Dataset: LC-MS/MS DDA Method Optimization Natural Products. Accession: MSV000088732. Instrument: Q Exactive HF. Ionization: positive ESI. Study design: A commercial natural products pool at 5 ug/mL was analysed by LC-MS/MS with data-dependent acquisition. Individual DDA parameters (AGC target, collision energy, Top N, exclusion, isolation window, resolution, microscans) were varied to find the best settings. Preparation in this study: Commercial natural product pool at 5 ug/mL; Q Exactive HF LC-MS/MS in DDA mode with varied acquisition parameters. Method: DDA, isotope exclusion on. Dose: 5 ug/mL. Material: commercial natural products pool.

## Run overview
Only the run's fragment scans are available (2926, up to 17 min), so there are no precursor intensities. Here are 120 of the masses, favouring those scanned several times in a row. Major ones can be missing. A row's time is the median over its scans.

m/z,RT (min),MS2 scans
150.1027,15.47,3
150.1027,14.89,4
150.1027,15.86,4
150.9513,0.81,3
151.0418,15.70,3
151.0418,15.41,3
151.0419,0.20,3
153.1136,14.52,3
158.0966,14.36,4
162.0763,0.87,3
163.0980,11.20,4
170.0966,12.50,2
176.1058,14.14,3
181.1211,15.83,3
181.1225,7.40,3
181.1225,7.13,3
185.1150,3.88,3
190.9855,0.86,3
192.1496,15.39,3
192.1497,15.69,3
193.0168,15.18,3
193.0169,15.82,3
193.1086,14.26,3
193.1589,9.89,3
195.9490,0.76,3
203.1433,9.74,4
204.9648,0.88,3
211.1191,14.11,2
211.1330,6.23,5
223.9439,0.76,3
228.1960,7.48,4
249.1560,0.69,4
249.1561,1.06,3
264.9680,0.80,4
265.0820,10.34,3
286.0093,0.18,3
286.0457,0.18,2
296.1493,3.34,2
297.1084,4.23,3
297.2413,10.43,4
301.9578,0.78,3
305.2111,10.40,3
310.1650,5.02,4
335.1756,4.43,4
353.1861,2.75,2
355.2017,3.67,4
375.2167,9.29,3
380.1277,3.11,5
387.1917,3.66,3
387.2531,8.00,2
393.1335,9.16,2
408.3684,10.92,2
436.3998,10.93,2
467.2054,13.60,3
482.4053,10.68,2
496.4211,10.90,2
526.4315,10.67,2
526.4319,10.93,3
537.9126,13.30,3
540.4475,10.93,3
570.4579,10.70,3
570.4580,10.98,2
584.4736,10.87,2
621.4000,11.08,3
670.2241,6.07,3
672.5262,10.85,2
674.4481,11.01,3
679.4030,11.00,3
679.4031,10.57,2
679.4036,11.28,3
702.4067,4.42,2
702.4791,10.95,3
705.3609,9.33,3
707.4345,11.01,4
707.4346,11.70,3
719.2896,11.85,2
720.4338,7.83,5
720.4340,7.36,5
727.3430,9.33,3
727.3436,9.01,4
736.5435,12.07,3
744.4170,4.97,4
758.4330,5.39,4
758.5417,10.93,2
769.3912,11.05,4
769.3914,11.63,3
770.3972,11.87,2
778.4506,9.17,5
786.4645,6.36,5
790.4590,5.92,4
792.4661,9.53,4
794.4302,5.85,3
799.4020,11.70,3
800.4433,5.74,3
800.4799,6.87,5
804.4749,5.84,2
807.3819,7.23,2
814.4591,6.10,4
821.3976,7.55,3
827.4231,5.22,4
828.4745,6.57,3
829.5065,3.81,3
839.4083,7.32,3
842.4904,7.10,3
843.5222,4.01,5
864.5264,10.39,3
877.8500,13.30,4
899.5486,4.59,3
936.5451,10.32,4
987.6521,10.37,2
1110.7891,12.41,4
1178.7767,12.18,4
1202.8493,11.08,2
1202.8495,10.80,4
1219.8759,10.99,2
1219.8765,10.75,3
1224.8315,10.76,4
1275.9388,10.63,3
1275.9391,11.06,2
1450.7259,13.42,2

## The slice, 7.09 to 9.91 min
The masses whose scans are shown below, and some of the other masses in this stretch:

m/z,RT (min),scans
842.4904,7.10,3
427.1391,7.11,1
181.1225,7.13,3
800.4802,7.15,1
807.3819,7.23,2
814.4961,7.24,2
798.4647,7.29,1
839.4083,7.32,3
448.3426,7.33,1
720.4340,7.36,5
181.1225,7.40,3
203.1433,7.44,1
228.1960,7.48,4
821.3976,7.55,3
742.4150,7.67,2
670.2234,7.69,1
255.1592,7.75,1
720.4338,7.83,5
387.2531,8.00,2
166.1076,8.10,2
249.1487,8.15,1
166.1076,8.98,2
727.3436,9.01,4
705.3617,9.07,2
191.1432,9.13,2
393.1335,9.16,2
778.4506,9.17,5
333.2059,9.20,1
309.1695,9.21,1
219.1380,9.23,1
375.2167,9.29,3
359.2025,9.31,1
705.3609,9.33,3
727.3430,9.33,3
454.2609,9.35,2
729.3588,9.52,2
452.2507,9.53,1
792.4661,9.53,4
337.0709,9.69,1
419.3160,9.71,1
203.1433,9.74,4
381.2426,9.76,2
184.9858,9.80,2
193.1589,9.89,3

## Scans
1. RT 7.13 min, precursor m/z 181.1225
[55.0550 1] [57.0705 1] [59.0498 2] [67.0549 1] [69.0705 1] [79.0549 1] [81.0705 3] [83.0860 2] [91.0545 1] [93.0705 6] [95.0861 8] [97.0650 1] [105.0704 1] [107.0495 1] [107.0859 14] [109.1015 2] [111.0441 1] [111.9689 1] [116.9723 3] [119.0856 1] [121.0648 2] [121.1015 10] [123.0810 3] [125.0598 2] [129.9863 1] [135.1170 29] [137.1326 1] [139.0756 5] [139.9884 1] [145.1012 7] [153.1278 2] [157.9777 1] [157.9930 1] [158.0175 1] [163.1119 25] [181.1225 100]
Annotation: Dihydroactinidiolide, C11H16O2, [M+H]+, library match (level 2). SMILES C1CCC2(C)OC(=O)C=C2C1(C)C. (Benzofurans).
Peak assignments:
  55.0550 C4H7+ (C7H10O2 lost)
  57.0705 C4H9+ (C7H8O2 lost)
  59.0498 C3H7O+ (C8H10O lost)
  67.0549 C5H7+ (C6H10O2 lost)
  69.0705 C5H9+ (C6H8O2 lost)
  79.0549 C6H7+ (C5H10O2 lost)
  81.0705 C6H9+ (C5H8O2 lost)
  83.0860 C6H11+ (C5H6O2 lost)
  91.0545 C7H7+ (C4H10O2 lost)
  93.0705 C7H9+ (C4H8O2 lost)
  95.0861 C7H11+ (C4H6O2 lost)
  97.0650 C6H9O+ (C5H8O lost)
  105.0704 C8H9+ (C3H8O2 lost)
  107.0495 C7H7O+ (C4H10O lost)
  107.0859 C8H11+ (C3H6O2 lost)
  109.1015 C8H13+ (C3H4O2 lost)
  111.0441 C6H7O2+ (C5H10 lost)
  119.0856 C9H11+ (C2H6O2 lost)
  121.0648 C8H9O+ (C3H8O lost)
  121.1015 C9H13+ (C2H4O2 lost)
  123.0810 C8H11O+ (C3H6O lost)
  125.0598 C7H9O2+ (C4H8 lost)
  135.1170 C10H15+ (CH2O2 lost)
  137.1326 C10H17+ (CO2 lost)
  139.0756 C8H11O2+ (C3H6 lost)
  145.1012 C11H13+ (2 H2O lost)
  153.1278 C10H17O+ (CO lost)
  163.1119 C11H15O+ (H2O lost)
  181.1225 C11H17O2+ (precursor)

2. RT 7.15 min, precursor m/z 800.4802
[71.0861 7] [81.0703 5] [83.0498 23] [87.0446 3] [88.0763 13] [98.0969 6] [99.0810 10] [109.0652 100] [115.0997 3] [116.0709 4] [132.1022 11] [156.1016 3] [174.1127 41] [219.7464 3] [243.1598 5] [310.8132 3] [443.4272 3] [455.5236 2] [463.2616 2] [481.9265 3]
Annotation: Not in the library, but it fragments like Turimycin H-5 (COC1C(O)CC(=O)OC(C)CC=CC=CC(O)C(C)CC(CC=O)C1OC1OC(C)C(OC2CC(C)(O)C(OC(=O)CC(C)C)C(C)O2)C(N(C)C)C1O) offset by +14.0157 = +CH2. Likely C41H69NO14, observed as [M+H]+. Likely change: one more CH2 (methylated form or homolog). The link is tentative.
Peak assignments:
  71.0861 C5H11+
  81.0703 C6H9+
  83.0498 C5H7O+
  87.0446 C4H7O2+
  88.0763 C4H10NO+
  98.0969 C6H12N+
  99.0810 C6H11O+
  109.0652 C7H9O+
  116.0709 C5H10NO2+
  132.1022 C6H14NO2+
  156.1016 C8H14NO2+
  174.1127 C8H16NO3+
  243.1598 C13H23O4+

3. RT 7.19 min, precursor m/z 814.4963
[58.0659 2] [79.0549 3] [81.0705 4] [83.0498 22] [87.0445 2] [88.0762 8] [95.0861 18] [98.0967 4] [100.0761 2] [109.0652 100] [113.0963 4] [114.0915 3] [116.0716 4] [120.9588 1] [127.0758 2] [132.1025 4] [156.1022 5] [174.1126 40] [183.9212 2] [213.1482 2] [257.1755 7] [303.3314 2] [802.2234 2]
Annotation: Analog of Turimycin H-5 (COC1C(O)CC(=O)OC(C)CC=CC=CC(O)C(C)CC(CC=O)C1OC1OC(C)C(OC2CC(C)(O)C(OC(=O)CC(C)C)C(C)O2)C(N(C)C)C1O); mass difference +28.0313, +C2H4. Ion C42H72NO14+, neutral C42H71NO14. The scaffold is a hypothesis.
Peak assignments:
  58.0659 C3H8N+
  79.0549 C6H7+
  81.0705 C6H9+
  83.0498 C5H7O+
  87.0445 C4H7O2+
  88.0762 C4H10NO+
  98.0967 C6H12N+
  100.0761 C5H10NO+
  109.0652 C7H9O+
  113.0963 C7H13O+
  114.0915 C6H12NO+
  116.0716 C5H10NO2+
  127.0758 C7H11O2+
  132.1025 C6H14NO2+
  156.1022 C8H14NO2+
  174.1126 C8H16NO3+
  213.1482 C12H21O3+
  257.1755 C14H25O4+

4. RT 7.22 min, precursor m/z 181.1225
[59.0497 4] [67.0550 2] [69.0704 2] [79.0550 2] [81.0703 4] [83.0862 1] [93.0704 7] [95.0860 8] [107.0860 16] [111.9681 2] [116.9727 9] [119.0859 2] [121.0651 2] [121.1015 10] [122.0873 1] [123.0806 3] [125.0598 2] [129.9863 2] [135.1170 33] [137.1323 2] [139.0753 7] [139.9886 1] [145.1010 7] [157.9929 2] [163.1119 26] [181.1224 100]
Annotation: Neutral formula C11H16O2 ([M+H]+); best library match Dihydroactinidiolide, SMILES CC1(C)CCCC2(C)OC(=O)C=C12. No standard was run, so an isomer is possible. Class: Benzofurans.
Peak assignments:
  59.0497 C3H7O+ (C8H10O lost)
  67.0550 C5H7+ (C6H10O2 lost)
  69.0704 C5H9+ (C6H8O2 lost)
  79.0550 C6H7+ (C5H10O2 lost)
  81.0703 C6H9+ (C5H8O2 lost)
  83.0862 C6H11+ (C5H6O2 lost)
  93.0704 C7H9+ (C4H8O2 lost)
  95.0860 C7H11+ (C4H6O2 lost)
  107.0860 C8H11+ (C3H6O2 lost)
  119.0859 C9H11+ (C2H6O2 lost)
  121.0651 C8H9O+ (C3H8O lost)
  121.1015 C9H13+ (C2H4O2 lost)
  123.0806 C8H11O+ (C3H6O lost)
  125.0598 C7H9O2+ (C4H8 lost)
  135.1170 C10H15+ (CH2O2 lost)
  137.1323 C10H17+ (CO2 lost)
  139.0753 C8H11O2+ (C3H6 lost)
  145.1010 C11H13+ (2 H2O lost)
  163.1119 C11H15O+ (H2O lost)
  181.1224 C11H17O2+ (precursor)

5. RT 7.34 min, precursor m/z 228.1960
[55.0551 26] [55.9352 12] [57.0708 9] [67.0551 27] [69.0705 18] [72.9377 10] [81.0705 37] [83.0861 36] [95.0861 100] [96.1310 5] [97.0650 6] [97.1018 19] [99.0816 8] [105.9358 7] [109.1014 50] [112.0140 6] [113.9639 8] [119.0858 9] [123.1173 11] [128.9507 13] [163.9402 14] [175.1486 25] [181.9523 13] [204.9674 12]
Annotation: The ion is C13H26NO2+.
Peak assignments:
  55.0551 C4H7+ (C9H19NO2 lost)
  57.0708 C4H9+ (C9H17NO2 lost)
  67.0551 C5H7+ (C8H19NO2 lost)
  69.0705 C5H9+ (C8H17NO2 lost)
  81.0705 C6H9+ (C7H17NO2 lost)
  83.0861 C6H11+ (C7H15NO2 lost)
  95.0861 C7H11+ (C6H15NO2 lost)
  97.0650 C6H9O+ (C7H17NO lost)
  97.1018 C7H13+ (C6H13NO2 lost)
  99.0816 C6H11O+ (C7H15NO lost)
  109.1014 C8H13+ (C5H13NO2 lost)
  119.0858 C9H11+
  123.1173 C9H15+ (C4H11NO2 lost)
  175.1486 C13H19+ (2 H2O + NH3 lost)

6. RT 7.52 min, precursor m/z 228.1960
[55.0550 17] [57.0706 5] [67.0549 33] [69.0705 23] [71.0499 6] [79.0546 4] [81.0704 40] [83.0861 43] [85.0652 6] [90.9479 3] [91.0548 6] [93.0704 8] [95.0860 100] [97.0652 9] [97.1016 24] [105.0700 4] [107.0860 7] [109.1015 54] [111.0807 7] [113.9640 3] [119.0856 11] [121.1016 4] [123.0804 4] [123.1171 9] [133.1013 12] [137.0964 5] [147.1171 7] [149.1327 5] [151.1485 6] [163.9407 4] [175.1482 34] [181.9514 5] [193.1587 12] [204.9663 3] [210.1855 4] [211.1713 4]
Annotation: The ion is C13H26NO2+. Likely class: Fatty Acyls.
Peak assignments:
  55.0550 C4H7+ (C9H19NO2 lost)
  57.0706 C4H9+ (C9H17NO2 lost)
  67.0549 C5H7+ (C8H19NO2 lost)
  69.0705 C5H9+ (C8H17NO2 lost)
  71.0499 C4H7O+ (C9H19NO lost)
  79.0546 C6H7+
  81.0704 C6H9+ (C7H17NO2 lost)
  83.0861 C6H11+ (C7H15NO2 lost)
  85.0652 C5H9O+ (C8H17NO lost)
  91.0548 C7H7+
  93.0704 C7H9+
  95.0860 C7H11+ (C6H15NO2 lost)
  97.0652 C6H9O+ (C7H17NO lost)
  97.1016 C7H13+ (C6H13NO2 lost)
  107.0860 C8H11+
  109.1015 C8H13+ (C5H13NO2 lost)
  111.0807 C7H11O+ (C6H15NO lost)
  119.0856 C9H11+
  123.1171 C9H15+ (C4H11NO2 lost)
  133.1013 C10H13+
  147.1171 C11H15+
  149.1327 C11H17+
  151.1485 C11H19+ (C2H7NO2 lost)
  175.1482 C13H19+ (2 H2O + NH3 lost)
  193.1587 C13H21O+ (H2O + NH3 lost)
  210.1855 C13H24NO+ (H2O lost)

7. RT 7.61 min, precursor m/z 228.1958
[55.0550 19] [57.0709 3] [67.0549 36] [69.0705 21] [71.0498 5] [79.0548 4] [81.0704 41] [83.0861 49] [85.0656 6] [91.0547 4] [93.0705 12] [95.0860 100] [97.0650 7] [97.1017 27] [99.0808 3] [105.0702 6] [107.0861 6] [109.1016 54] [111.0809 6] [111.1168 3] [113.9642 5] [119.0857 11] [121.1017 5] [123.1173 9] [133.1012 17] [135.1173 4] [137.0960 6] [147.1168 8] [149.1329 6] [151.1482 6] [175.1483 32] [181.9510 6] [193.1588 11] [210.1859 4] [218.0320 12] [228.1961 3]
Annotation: The ion is C13H26NO2+. Likely class: Fatty Acyls.
Peak assignments:
  55.0550 C4H7+ (C9H19NO2 lost)
  67.0549 C5H7+ (C8H19NO2 lost)
  69.0705 C5H9+ (C8H17NO2 lost)
  71.0498 C4H7O+ (C9H19NO lost)
  81.0704 C6H9+ (C7H17NO2 lost)
  83.0861 C6H11+ (C7H15NO2 lost)
  85.0656 C5H9O+ (C8H17NO lost)
  93.0705 C7H9+
  95.0860 C7H11+ (C6H15NO2 lost)
  97.0650 C6H9O+ (C7H17NO lost)
  97.1017 C7H13+ (C6H13NO2 lost)
  105.0702 C8H9+
  107.0861 C8H11+
  109.1016 C8H13+ (C5H13NO2 lost)
  111.0809 C7H11O+ (C6H15NO lost)
  119.0857 C9H11+
  121.1017 C9H13+
  123.1173 C9H15+ (C4H11NO2 lost)
  133.1012 C10H13+
  135.1173 C10H15+
  147.1168 C11H15+
  149.1329 C11H17+
  151.1482 C11H19+ (C2H7NO2 lost)
  175.1483 C13H19+ (2 H2O + NH3 lost)
  193.1588 C13H21O+ (H2O + NH3 lost)
  210.1859 C13H24NO+ (H2O lost)
  228.1961 C13H26NO2+ (precursor)

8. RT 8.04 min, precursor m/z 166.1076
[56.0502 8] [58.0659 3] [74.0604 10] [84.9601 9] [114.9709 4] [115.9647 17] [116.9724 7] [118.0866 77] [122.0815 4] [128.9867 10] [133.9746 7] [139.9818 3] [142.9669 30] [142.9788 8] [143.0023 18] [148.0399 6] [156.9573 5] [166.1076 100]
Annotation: The ion is C6H16NO4+.
Peak assignments:
  56.0502 C3H6N+
  58.0659 C3H8N+ (C3H8O4 lost)
  74.0604 C3H8NO+ (C3H8O3 lost)
  118.0866 C5H12NO2+ (CH4O2 lost)
  122.0815 C4H12NO3+ (C2H4O lost)
  166.1076 C6H16NO4+ (precursor)
Chance of each structure for C6H15NO4 [M+H]+:
  2-hydroxy-N,N-bis(2-hydroxyethyl)ethanamine oxide, [O-][N+](CCO)(CCO)CCO 48%
  something else 52%

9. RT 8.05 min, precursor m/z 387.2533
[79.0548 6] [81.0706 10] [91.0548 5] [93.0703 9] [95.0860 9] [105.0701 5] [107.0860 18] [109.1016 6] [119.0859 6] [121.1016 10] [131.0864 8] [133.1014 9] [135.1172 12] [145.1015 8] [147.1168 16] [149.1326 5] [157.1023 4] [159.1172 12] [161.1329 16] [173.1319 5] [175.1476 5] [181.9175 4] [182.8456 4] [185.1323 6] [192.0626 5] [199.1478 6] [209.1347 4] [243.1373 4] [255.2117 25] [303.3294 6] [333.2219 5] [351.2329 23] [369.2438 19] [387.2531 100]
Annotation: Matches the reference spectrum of Bufalin. Formula C24H34O4, ion [M+H]+, structure OC12CCC(c3ccc(=O)oc3)C1(C)CCC1C2CCC2CC(O)CCC21C. Compound class: Lipids and lipid-like molecules / Steroids and steroid derivatives.
Peak assignments:
  79.0548 C6H7+
  81.0706 C6H9+
  93.0703 C7H9+
  95.0860 C7H11+
  105.0701 C8H9+
  107.0860 C8H11+
  109.1016 C8H13+
  119.0859 C9H11+
  121.1016 C9H13+
  131.0864 C10H11+
  133.1014 C10H13+
  135.1172 C10H15+
  145.1015 C11H13+
  147.1168 C11H15+
  149.1326 C11H17+
  157.1023 C12H13+
  159.1172 C12H15+
  161.1329 C12H17+
  173.1319 C13H17+
  175.1476 C13H19+
  185.1323 C14H17+
  199.1478 C15H19+ (C9H16O4 lost)
  255.2117 C19H27+ (C5H8O4 lost)
  333.2219 C24H29O+ (3 H2O lost)
  351.2329 C24H31O2+ (2 H2O lost)
  369.2438 C24H33O3+ (H2O lost)
  387.2531 C24H35O4+ (precursor)

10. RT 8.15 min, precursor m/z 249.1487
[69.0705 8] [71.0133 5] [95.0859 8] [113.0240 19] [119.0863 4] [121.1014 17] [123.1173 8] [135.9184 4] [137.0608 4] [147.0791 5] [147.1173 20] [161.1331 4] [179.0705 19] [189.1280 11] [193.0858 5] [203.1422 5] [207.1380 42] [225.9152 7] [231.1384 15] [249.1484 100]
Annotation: The ion is C15H21O3+.
Peak assignments:
  69.0705 C5H9+ (C10H12O3 lost)
  71.0133 C3H3O2+ (C12H18O lost)
  95.0859 C7H11+ (C8H10O3 lost)
  113.0240 C5H5O3+ (C10H16 lost)
  119.0863 C9H11+ (C6H10O3 lost)
  121.1014 C9H13+ (C6H8O3 lost)
  123.1173 C9H15+ (C6H6O3 lost)
  137.0608 C8H9O2+ (C7H12O lost)
  147.1173 C11H15+ (C4H6O3 lost)
  161.1331 C12H17+ (C3H4O3 lost)
  179.0705 C10H11O3+ (C5H10 lost)
  189.1280 C13H17O+ (C2H4O2 lost)
  193.0858 C11H13O3+ (C4H8 lost)
  207.1380 C13H19O2+ (C2H2O lost)
  231.1384 C15H19O2+ (H2O lost)
  249.1484 C15H21O3+ (precursor)

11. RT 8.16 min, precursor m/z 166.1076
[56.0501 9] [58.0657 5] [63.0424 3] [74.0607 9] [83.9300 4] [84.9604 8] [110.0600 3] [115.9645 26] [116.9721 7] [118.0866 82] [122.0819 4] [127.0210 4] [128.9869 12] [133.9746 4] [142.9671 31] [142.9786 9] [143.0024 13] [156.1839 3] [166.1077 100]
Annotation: The ion is C6H16NO4+.
Peak assignments:
  56.0501 C3H6N+
  58.0657 C3H8N+ (C3H8O4 lost)
  74.0607 C3H8NO+ (C3H8O3 lost)
  118.0866 C5H12NO2+ (CH4O2 lost)
  122.0819 C4H12NO3+ (C2H4O lost)
  166.1077 C6H16NO4+ (precursor)
Chance of each structure for C6H15NO4 [M+H]+:
  2-hydroxy-N,N-bis(2-hydroxyethyl)ethanamine oxide, [O-][N+](CCO)(CCO)CCO 48%
  something else 52%

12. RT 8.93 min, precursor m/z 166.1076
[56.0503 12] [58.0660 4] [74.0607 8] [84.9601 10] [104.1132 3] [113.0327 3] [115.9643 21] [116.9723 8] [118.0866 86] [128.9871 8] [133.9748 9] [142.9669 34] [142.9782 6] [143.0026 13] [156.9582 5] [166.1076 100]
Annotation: The ion is C6H16NO4+.
Peak assignments:
  56.0503 C3H6N+
  58.0660 C3H8N+ (C3H8O4 lost)
  74.0607 C3H8NO+ (C3H8O3 lost)
  118.0866 C5H12NO2+ (CH4O2 lost)
  166.1076 C6H16NO4+ (precursor)
Chance of each structure for C6H15NO4 [M+H]+:
  2-hydroxy-N,N-bis(2-hydroxyethyl)ethanamine oxide, [O-][N+](CCO)(CCO)CCO 48%
  something else 52%

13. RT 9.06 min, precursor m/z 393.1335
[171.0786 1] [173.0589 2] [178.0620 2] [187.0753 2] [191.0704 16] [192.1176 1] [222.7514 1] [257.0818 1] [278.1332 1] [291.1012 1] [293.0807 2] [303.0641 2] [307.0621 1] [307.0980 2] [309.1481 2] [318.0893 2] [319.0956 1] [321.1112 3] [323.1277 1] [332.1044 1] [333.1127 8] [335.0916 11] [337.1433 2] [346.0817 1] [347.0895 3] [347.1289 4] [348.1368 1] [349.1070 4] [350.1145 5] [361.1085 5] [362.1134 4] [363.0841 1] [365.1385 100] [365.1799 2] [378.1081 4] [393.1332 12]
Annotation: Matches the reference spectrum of Tephrosin. Formula C23H22O7, ion [M+H-H2O]+, structure COc1cc2c(cc1OC)C1(O)C(=O)c3ccc4c(c3OC1CO2)C=CC(C)(C)O4. Alternative with the same formula: Sarcolobine (COc1cc2c(cc1OC)C1(O)C(=O)c3ccc4c(c3OC1CO2)C1C(O4)C1(C)C). (Phenylpropanoids and polyketides > Isoflavonoids).
Peak assignments:
  187.0753 C12H11O2+
  191.0704 C11H11O3+
  257.0818 C15H13O4+ (C8H8O2 lost)
  291.1012 C19H15O3+ (C4H6O3 lost)
  293.0807 C18H13O4+ (C5H8O2 lost)
  307.0980 C19H15O4+ (C4H6O2 lost)
  333.1127 C21H17O4+ (C2H4O2 lost)
  335.0916 C20H15O5+ (C3H6O lost)
  347.1289 C22H19O4+ (CH2O2 lost)
  349.1070 C21H17O5+ (C2H4O lost)
  361.1085 C22H17O5+ (CH4O lost)
  365.1385 C22H21O5+ (CO lost)
  393.1332 C23H21O6+ (precursor)

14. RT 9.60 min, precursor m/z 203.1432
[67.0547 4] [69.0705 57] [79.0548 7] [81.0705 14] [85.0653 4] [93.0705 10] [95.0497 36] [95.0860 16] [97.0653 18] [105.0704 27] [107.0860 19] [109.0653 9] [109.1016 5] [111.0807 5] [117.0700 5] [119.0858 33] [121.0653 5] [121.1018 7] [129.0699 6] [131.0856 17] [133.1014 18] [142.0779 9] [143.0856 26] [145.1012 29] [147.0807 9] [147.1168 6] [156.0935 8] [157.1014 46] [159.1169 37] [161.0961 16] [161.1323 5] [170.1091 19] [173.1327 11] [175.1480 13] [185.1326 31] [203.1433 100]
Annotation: The ion is C14H19O+.
Peak assignments:
  67.0547 C5H7+ (C9H12O lost)
  69.0705 C5H9+ (C9H10O lost)
  79.0548 C6H7+ (C8H12O lost)
  81.0705 C6H9+ (C8H10O lost)
  85.0653 C5H9O+ (C9H10 lost)
  93.0705 C7H9+ (C7H10O lost)
  95.0497 C6H7O+ (C8H12 lost)
  95.0860 C7H11+ (C7H8O lost)
  97.0653 C6H9O+ (C8H10 lost)
  105.0704 C8H9+ (C6H10O lost)
  107.0860 C8H11+ (C6H8O lost)
  109.0653 C7H9O+ (C7H10 lost)
  109.1016 C8H13+ (C6H6O lost)
  111.0807 C7H11O+ (C7H8 lost)
  117.0700 C9H9+ (C5H10O lost)
  119.0858 C9H11+ (C5H8O lost)
  121.0653 C8H9O+ (C6H10 lost)
  121.1018 C9H13+ (C5H6O lost)
  129.0699 C10H9+ (C4H10O lost)
  131.0856 C10H11+ (C4H8O lost)
  133.1014 C10H13+ (C4H6O lost)
  142.0779 C11H10+•
  143.0856 C11H11+ (C3H8O lost)
  145.1012 C11H13+ (C3H6O lost)
  147.0807 C10H11O+ (C4H8 lost)
  147.1168 C11H15+ (C3H4O lost)
  156.0935 C12H12+•
  157.1014 C12H13+ (C2H6O lost)
  159.1169 C12H15+ (C2H4O lost)
  161.0961 C11H13O+ (C3H6 lost)
  161.1323 C12H17+ (C2H2O lost)
  170.1091 C13H14+•
  173.1327 C13H17+ (CH2O lost)
  175.1480 C13H19+ (CO lost)
  185.1326 C14H17+ (H2O lost)
  203.1433 C14H19O+ (precursor)

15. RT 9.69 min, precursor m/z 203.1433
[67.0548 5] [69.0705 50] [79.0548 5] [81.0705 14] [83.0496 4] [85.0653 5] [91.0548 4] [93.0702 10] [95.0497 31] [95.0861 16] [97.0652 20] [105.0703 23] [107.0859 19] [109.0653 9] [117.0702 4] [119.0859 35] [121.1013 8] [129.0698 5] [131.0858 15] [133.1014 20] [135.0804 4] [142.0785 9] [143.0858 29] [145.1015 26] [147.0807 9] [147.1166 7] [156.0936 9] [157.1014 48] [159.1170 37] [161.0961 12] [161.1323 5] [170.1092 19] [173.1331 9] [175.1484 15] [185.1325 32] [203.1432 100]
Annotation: The ion is C14H19O+.
Peak assignments:
  67.0548 C5H7+ (C9H12O lost)
  69.0705 C5H9+ (C9H10O lost)
  79.0548 C6H7+ (C8H12O lost)
  81.0705 C6H9+ (C8H10O lost)
  83.0496 C5H7O+ (C9H12 lost)
  85.0653 C5H9O+ (C9H10 lost)
  91.0548 C7H7+ (C7H12O lost)
  93.0702 C7H9+ (C7H10O lost)
  95.0497 C6H7O+ (C8H12 lost)
  95.0861 C7H11+ (C7H8O lost)
  97.0652 C6H9O+ (C8H10 lost)
  105.0703 C8H9+ (C6H10O lost)
  107.0859 C8H11+ (C6H8O lost)
  109.0653 C7H9O+ (C7H10 lost)
  117.0702 C9H9+ (C5H10O lost)
  119.0859 C9H11+ (C5H8O lost)
  121.1013 C9H13+ (C5H6O lost)
  129.0698 C10H9+ (C4H10O lost)
  131.0858 C10H11+ (C4H8O lost)
  133.1014 C10H13+ (C4H6O lost)
  135.0804 C9H11O+ (C5H8 lost)
  142.0785 C11H10+•
  143.0858 C11H11+ (C3H8O lost)
  145.1015 C11H13+ (C3H6O lost)
  147.0807 C10H11O+ (C4H8 lost)
  147.1166 C11H15+ (C3H4O lost)
  156.0936 C12H12+•
  157.1014 C12H13+ (C2H6O lost)
  159.1170 C12H15+ (C2H4O lost)
  161.0961 C11H13O+ (C3H6 lost)
  161.1323 C12H17+ (C2H2O lost)
  170.1092 C13H14+•
  173.1331 C13H17+ (CH2O lost)
  175.1484 C13H19+ (CO lost)
  185.1325 C14H17+ (H2O lost)
  203.1432 C14H19O+ (precursor)

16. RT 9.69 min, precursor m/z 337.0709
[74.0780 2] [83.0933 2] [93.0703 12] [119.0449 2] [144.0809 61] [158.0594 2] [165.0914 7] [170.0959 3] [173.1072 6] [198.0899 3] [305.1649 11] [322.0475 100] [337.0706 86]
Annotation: Low-mass fragments fit 173.1072 C11H13N2+, 165.0914 C10H13O2+, 144.0809 C10H10N+, 93.0703 C7H9+.

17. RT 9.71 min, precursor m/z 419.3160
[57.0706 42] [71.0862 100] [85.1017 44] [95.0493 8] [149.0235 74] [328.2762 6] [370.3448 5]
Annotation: Likely formula C26H42O4 ([M+H]+, ion C26H43O4+). Likely class: Benzene and substituted derivatives.
Peak assignments:
  57.0706 C4H9+
  71.0862 C5H11+
  85.1017 C6H13+
  95.0493 C6H7O+
  149.0235 C8H5O3+

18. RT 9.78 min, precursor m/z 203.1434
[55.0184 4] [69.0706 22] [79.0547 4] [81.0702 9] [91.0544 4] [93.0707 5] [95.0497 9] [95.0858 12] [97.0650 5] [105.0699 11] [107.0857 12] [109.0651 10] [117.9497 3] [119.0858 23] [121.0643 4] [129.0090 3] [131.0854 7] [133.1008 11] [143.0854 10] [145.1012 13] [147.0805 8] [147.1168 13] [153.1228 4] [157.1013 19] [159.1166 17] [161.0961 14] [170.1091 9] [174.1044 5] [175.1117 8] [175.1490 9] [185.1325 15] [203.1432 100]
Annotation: The ion is C14H19O+.
Peak assignments:
  55.0184 C3H3O+ (C11H16 lost)
  69.0706 C5H9+ (C9H10O lost)
  79.0547 C6H7+ (C8H12O lost)
  81.0702 C6H9+ (C8H10O lost)
  91.0544 C7H7+ (C7H12O lost)
  93.0707 C7H9+ (C7H10O lost)
  95.0497 C6H7O+ (C8H12 lost)
  95.0858 C7H11+ (C7H8O lost)
  97.0650 C6H9O+ (C8H10 lost)
  105.0699 C8H9+ (C6H10O lost)
  107.0857 C8H11+ (C6H8O lost)
  109.0651 C7H9O+ (C7H10 lost)
  119.0858 C9H11+ (C5H8O lost)
  121.0643 C8H9O+ (C6H10 lost)
  131.0854 C10H11+ (C4H8O lost)
  133.1008 C10H13+ (C4H6O lost)
  143.0854 C11H11+ (C3H8O lost)
  145.1012 C11H13+ (C3H6O lost)
  147.0805 C10H11O+ (C4H8 lost)
  147.1168 C11H15+ (C3H4O lost)
  157.1013 C12H13+ (C2H6O lost)
  159.1166 C12H15+ (C2H4O lost)
  161.0961 C11H13O+ (C3H6 lost)
  170.1091 C13H14+•
  174.1044 C12H14O+•
  175.1117 C12H15O+ (C2H4 lost)
  175.1490 C13H19+ (CO lost)
  185.1325 C14H17+ (H2O lost)
  203.1432 C14H19O+ (precursor)

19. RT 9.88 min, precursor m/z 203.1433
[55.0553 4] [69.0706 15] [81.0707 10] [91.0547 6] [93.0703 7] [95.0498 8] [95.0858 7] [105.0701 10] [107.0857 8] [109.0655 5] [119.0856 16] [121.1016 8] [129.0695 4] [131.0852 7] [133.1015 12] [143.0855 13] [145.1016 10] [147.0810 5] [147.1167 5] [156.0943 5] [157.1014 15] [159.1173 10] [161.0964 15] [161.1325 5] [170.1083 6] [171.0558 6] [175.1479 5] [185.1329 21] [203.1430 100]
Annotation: The ion is C14H19O+.
Peak assignments:
  69.0706 C5H9+ (C9H10O lost)
  81.0707 C6H9+ (C8H10O lost)
  91.0547 C7H7+ (C7H12O lost)
  93.0703 C7H9+ (C7H10O lost)
  95.0498 C6H7O+ (C8H12 lost)
  95.0858 C7H11+ (C7H8O lost)
  105.0701 C8H9+ (C6H10O lost)
  107.0857 C8H11+ (C6H8O lost)
  109.0655 C7H9O+ (C7H10 lost)
  119.0856 C9H11+ (C5H8O lost)
  121.1016 C9H13+ (C5H6O lost)
  129.0695 C10H9+ (C4H10O lost)
  131.0852 C10H11+ (C4H8O lost)
  133.1015 C10H13+ (C4H6O lost)
  143.0855 C11H11+ (C3H8O lost)
  145.1016 C11H13+ (C3H6O lost)
  147.0810 C10H11O+ (C4H8 lost)
  147.1167 C11H15+ (C3H4O lost)
  156.0943 C12H12+•
  157.1014 C12H13+ (C2H6O lost)
  159.1173 C12H15+ (C2H4O lost)
  161.0964 C11H13O+ (C3H6 lost)
  161.1325 C12H17+ (C2H2O lost)
  170.1083 C13H14+•
  175.1479 C13H19+ (CO lost)
  185.1329 C14H17+ (H2O lost)
  203.1430 C14H19O+ (precursor)

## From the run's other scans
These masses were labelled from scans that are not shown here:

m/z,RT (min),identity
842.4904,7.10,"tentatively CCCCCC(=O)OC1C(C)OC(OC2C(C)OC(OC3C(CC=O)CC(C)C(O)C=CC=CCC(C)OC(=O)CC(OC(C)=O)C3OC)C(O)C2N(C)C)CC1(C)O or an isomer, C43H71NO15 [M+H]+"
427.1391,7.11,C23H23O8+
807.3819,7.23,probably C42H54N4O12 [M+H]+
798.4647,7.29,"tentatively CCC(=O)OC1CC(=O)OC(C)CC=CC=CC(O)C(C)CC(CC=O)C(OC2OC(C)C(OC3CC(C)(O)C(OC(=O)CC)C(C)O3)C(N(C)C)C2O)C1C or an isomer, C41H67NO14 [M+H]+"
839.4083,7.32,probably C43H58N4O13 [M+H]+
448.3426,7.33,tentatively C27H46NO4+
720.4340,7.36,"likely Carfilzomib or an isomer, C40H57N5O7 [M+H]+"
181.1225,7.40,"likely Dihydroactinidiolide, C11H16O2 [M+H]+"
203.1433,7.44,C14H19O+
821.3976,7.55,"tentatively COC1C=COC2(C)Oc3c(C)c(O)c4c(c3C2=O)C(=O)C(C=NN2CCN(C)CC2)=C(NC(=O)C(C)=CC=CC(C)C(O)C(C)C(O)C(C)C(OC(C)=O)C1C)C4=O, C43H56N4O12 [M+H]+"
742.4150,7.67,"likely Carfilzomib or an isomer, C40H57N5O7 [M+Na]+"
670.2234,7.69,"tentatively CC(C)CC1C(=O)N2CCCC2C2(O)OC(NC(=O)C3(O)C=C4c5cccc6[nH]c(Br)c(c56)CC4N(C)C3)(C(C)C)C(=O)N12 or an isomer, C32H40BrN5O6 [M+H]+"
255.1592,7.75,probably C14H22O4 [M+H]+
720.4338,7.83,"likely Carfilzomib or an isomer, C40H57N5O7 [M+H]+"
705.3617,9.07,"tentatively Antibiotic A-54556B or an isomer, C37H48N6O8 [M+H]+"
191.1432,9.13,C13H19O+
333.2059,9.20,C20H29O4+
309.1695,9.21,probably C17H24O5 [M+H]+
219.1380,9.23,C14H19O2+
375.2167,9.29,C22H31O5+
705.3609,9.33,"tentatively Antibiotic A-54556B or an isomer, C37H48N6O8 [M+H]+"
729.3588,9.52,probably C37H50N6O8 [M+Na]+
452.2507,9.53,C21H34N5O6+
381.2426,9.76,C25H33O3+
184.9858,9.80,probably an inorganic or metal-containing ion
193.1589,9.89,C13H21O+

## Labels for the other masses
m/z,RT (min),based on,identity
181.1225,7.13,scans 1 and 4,"putatively Dihydroactinidiolide, C11H16O2 [M+H]+"
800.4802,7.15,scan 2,probably C41H69NO14 [M+H]+
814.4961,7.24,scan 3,C42H72NO14+
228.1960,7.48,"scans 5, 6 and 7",C13H26NO2+
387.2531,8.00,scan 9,"putatively Bufalin, C24H34O4 [M+H]+"
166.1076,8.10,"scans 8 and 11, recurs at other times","C6H16NO4+ (perhaps background, or a peak's tail)"
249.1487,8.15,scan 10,C15H21O3+
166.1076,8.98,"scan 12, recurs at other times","C6H16NO4+ (perhaps background, or a peak's tail)"
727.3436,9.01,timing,probably [M+Na]+ of the molecule that gives 705.3617 (tentatively Antibiotic A-54556B or an isomer)
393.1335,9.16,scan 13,"putatively Tephrosin or an isomer, C23H22O7 [M+H-H2O]+"
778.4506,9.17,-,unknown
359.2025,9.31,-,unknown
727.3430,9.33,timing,probably [M+Na]+ of the molecule that gives 705.3609 (tentatively Antibiotic A-54556B or an isomer)
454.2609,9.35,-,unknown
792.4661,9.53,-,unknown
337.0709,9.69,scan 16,unknown
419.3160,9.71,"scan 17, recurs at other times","probably C26H42O4 [M+H]+ (perhaps background, or a peak's tail)"
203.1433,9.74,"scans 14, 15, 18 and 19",C14H19O+

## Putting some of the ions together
- At 9.07 min, 2 masses probably come from one molecule, tentatively Antibiotic A-54556B or an isomer (C37H48N6O8): 705.3617 [M+H]+ and 727.3436 [M+Na]+.
- At 9.33 min, 2 masses probably come from one molecule, tentatively Antibiotic A-54556B or an isomer (C37H48N6O8): 705.3609 [M+H]+ and 727.3430 [M+Na]+.